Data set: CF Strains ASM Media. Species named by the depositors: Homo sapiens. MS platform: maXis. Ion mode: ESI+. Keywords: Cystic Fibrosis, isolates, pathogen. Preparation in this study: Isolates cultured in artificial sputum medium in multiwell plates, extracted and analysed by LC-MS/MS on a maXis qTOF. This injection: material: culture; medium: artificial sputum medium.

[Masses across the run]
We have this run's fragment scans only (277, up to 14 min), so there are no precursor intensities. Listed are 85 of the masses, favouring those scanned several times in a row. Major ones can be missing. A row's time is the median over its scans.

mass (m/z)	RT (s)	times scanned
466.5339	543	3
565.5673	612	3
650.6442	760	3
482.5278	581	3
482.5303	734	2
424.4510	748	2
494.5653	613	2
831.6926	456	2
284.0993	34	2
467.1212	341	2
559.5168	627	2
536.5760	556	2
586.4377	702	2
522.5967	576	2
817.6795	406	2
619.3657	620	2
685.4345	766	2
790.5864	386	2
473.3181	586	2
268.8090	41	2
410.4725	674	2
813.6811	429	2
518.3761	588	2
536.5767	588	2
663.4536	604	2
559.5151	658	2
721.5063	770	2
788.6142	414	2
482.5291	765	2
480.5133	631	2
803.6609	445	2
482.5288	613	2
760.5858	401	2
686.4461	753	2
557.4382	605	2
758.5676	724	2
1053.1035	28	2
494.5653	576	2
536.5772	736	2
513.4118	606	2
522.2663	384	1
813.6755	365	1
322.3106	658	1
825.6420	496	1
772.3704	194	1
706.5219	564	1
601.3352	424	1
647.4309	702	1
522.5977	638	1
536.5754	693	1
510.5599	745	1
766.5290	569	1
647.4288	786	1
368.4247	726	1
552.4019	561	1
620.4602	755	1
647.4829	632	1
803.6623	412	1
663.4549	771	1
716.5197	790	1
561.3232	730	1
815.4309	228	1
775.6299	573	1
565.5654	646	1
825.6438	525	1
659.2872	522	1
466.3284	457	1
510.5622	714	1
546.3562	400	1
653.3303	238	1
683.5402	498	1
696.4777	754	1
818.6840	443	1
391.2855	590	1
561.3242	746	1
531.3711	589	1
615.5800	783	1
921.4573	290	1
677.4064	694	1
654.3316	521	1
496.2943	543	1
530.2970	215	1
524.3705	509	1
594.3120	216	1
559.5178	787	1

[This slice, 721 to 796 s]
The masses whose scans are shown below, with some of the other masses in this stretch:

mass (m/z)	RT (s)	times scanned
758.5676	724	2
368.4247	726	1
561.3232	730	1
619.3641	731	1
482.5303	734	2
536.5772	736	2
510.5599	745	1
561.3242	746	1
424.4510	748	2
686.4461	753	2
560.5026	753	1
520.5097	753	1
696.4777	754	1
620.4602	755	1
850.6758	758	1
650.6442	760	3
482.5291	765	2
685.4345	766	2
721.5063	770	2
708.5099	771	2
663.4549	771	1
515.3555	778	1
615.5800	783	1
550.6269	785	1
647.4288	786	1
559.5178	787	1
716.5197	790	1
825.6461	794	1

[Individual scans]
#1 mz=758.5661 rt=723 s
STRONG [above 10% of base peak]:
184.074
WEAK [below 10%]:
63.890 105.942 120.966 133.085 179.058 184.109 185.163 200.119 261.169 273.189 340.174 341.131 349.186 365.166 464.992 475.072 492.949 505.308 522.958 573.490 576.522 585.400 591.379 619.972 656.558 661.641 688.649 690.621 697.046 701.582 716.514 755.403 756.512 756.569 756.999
Lipid: PC 34:2 (C42H80NO8P, [M+H]+).
Peak assignments: 656.558: C42H74NO4+ | 573.490: C37H65O4+ | 261.169: C13H25O5+ | 184.109: C6H19NO3P+

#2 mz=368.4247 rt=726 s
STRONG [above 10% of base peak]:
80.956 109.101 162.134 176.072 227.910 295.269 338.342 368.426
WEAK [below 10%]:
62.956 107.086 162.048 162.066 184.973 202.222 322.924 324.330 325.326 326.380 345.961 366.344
Best ion formula, uncertain: C25H54N+. This scan alone may not settle the call.

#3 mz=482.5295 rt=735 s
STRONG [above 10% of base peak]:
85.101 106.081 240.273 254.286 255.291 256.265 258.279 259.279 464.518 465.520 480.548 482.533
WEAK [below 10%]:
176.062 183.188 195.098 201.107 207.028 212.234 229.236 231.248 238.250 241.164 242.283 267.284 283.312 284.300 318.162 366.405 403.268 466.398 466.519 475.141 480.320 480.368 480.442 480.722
Precursor loses H2O to 464.518. Small ions: 85.101 C6H13+. Formula: undetermined. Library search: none.

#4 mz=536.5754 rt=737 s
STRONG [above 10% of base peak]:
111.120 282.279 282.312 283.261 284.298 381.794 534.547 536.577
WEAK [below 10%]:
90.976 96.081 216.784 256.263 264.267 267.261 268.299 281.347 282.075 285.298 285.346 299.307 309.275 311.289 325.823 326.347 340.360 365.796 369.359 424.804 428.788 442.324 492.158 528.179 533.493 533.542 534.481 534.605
Best ion formula, uncertain: C36H74NO+. This scan alone may not settle the call.

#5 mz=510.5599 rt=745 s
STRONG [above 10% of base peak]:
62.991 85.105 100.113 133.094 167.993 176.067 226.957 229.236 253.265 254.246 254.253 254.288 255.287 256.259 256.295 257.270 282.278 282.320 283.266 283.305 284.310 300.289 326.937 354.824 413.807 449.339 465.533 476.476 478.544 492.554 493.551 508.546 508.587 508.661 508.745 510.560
Best ion formula, uncertain: C34H72NO+. Some main peaks are unassigned, so the spectrum may be mixed.

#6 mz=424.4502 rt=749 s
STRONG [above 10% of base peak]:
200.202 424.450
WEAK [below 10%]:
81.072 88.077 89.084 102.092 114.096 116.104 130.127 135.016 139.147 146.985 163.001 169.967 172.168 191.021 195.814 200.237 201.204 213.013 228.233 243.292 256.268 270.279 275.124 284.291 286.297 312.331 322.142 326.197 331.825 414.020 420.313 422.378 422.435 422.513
Ion C28H58NO+, likely [M+H]+ of C28H57NO; structure open.

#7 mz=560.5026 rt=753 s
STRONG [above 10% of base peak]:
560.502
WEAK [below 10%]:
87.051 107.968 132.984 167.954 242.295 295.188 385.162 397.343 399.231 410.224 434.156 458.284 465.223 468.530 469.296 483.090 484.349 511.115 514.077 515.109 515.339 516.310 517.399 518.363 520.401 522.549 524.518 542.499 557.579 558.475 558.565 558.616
The ion is C34H67NNaO3+. Another ion of the same compound would help confirm this.

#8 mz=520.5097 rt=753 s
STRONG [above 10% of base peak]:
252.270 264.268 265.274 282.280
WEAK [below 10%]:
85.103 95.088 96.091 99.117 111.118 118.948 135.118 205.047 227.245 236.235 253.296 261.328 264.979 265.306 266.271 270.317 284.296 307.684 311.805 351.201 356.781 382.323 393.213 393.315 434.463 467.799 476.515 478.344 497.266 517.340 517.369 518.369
Cer 18:1;O2/16:0, C34H67NO3, [M+H-H2O]+; ceramide by its class-specific fragments.
Peak assignments: 476.515: C33H66N+ loss of CO2 | 284.296: C18H38NO+ | 282.280: C18H36NO+ | 270.317: C18H40N+ | 264.268: C18H34N+ | 252.270: C17H34N+ | 135.118: C10H15+

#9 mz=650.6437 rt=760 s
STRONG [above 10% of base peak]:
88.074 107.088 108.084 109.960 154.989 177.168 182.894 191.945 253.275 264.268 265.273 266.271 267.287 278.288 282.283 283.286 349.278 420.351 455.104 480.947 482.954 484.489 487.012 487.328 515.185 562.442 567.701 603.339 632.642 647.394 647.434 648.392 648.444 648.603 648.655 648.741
Ion C42H84NO3+, likely [M+H]+ of C42H83NO3; structure open. Some main peaks are unassigned, so the spectrum may be mixed.

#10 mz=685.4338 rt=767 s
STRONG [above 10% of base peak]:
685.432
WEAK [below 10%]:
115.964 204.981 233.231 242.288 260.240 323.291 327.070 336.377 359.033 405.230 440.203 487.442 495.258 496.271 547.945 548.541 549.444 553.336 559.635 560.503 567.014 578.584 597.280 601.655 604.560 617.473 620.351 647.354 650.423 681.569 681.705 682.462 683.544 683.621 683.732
The ion is C42H63NaO4P+. Another ion of the same compound would help confirm this.

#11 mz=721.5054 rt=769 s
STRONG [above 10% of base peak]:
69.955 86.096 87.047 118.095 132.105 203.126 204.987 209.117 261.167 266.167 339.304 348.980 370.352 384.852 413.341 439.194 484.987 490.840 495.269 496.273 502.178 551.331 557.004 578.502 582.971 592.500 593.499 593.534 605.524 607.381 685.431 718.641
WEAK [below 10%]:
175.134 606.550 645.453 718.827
Best ion formula, uncertain: C44H70N2O4P+. Another ion of the same compound would help confirm this.

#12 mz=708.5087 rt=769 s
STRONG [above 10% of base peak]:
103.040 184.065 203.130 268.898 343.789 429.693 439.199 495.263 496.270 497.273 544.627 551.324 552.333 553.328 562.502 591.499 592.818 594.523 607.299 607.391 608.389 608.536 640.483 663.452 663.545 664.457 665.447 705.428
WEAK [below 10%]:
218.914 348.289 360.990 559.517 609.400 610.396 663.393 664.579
Precursor loses C2H7N to 663.452. Small ions: 103.040 C4H7O3+. Formula: undetermined. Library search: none.

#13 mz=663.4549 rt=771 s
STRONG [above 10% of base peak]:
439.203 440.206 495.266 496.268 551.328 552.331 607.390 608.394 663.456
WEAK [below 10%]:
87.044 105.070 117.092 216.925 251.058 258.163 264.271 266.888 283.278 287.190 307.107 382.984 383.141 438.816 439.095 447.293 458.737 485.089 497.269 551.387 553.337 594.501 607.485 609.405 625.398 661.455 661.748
Likely Tris(2,4-di-tert-butylphenyl)phosphate, CC(C)(C)c1ccc(OP(=O)(Oc2ccc(C(C)(C)C)cc2C(C)(C)C)Oc2ccc(C(C)(C)C)cc2C(C)(C)C)c(C(C)(C)C)c1 (C42H63O4P, [M+H]+). (p = 0.82). Likely class: Organic phosphoric acids and derivatives.
Peak assignments: 663.456: C42H64O4P+ precursor | 607.390: C38H56O4P+ loss of C4H8 | 551.328: C34H48O4P+ loss of C8H16 | 495.266: C30H40O4P+ loss of C12H24 | 439.203: C26H32O4P+ | 383.141: C22H24O4P+
Chance of each structure for C42H63O4P [M+H]+: Tris(2,4-di-tert-butylphenyl)phosphate, CC(C)(C)c1ccc(OP(=O)(Oc2ccc(C(C)(C)C)cc2C(C)(C)C)Oc2ccc(C(C)(C)C)cc2C(C)(C)C)c(C(C)(C)C)c1: 82% | something else: 18%

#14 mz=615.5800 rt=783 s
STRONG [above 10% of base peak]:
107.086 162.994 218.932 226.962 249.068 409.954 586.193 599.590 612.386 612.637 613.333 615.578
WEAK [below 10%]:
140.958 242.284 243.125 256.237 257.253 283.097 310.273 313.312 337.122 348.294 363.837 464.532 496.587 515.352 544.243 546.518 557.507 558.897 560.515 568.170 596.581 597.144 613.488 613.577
Best ion formula, uncertain: C38H76N2NaO2+. Another ion of the same compound would help confirm this.

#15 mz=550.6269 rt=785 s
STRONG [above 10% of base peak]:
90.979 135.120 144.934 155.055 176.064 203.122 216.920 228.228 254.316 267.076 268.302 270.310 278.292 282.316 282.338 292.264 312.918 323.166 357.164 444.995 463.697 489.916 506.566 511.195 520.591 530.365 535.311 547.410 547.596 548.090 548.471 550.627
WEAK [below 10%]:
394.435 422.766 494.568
Best ion formula, uncertain: C38H80N+. This scan alone may not settle the call. Some main peaks are unassigned, so the spectrum may be mixed.

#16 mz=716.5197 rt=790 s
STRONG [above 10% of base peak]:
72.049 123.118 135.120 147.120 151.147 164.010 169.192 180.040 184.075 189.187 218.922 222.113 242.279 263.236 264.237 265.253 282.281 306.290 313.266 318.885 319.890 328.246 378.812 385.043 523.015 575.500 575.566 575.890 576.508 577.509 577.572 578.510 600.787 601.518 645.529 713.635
Best ion formula, uncertain: C39H75NO8P+. (p = 0.75). Likely class: Glycerophospholipids.
Peak assignments: 576.508: C33H71NO4P+ loss of C6H4O4 | 575.500: C37H67O4+ loss of C2H8NO4P | 328.246: C18H34NO4+ | 282.281: C18H36NO+ | 265.253: C18H33O+ | 263.236: C18H31O+ | 222.113: C12H16NO3+ | 164.010: C4H7NO4P+ | 151.147: C11H19+ | 123.118: C9H15+

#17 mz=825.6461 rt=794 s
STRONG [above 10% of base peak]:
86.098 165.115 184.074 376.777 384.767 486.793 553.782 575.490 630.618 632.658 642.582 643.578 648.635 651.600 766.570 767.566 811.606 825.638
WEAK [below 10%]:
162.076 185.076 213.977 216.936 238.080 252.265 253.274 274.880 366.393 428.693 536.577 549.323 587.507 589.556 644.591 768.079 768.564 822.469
Best ion formula, uncertain: C47H90N2O7P+.
Peak assignments: 767.566: C43H80N2O7P+ loss of C4H10 | 766.570: C44H81NO7P+ loss of C3H9N | 642.582: C42H76NO3+ loss of C5H14NO4P | 630.618: C42H80NO2+ loss of C5H10NO5P | 536.577: C36H74NO+ | 162.076: C6H12NO4+

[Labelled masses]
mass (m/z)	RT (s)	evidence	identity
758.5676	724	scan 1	PC 34:2, C42H80NO8P [M+H]+
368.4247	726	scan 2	tentatively C25H54N+
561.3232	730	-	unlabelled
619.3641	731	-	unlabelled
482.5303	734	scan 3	unlabelled
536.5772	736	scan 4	tentatively C36H74NO+
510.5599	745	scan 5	tentatively C34H72NO+ (the spectrum may be mixed)
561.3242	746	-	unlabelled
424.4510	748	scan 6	probably C28H57NO [M+H]+
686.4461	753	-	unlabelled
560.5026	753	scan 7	probably C34H67NNaO3+
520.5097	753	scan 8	Cer 18:1;O2/16:0, C34H67NO3 [M+H-H2O]+
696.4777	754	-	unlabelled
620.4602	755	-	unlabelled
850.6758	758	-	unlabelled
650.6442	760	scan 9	probably C42H83NO3 [M+H]+ (the spectrum may be mixed)
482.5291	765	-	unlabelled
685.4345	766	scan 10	probably C42H63NaO4P+
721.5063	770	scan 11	tentatively C44H70N2O4P+
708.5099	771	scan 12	unlabelled
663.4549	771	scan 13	likely Tris(2,4-di-tert-butylphenyl)phosphate, C42H63O4P [M+H]+, usually a lab contaminant
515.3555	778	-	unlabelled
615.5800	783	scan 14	tentatively C38H76N2NaO2+
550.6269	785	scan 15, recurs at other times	tentatively C38H80N+ (the spectrum may be mixed) (perhaps background, or a peak's tail)
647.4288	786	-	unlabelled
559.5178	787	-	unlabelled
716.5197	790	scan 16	tentatively C39H75NO8P+
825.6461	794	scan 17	tentatively C47H90N2O7P+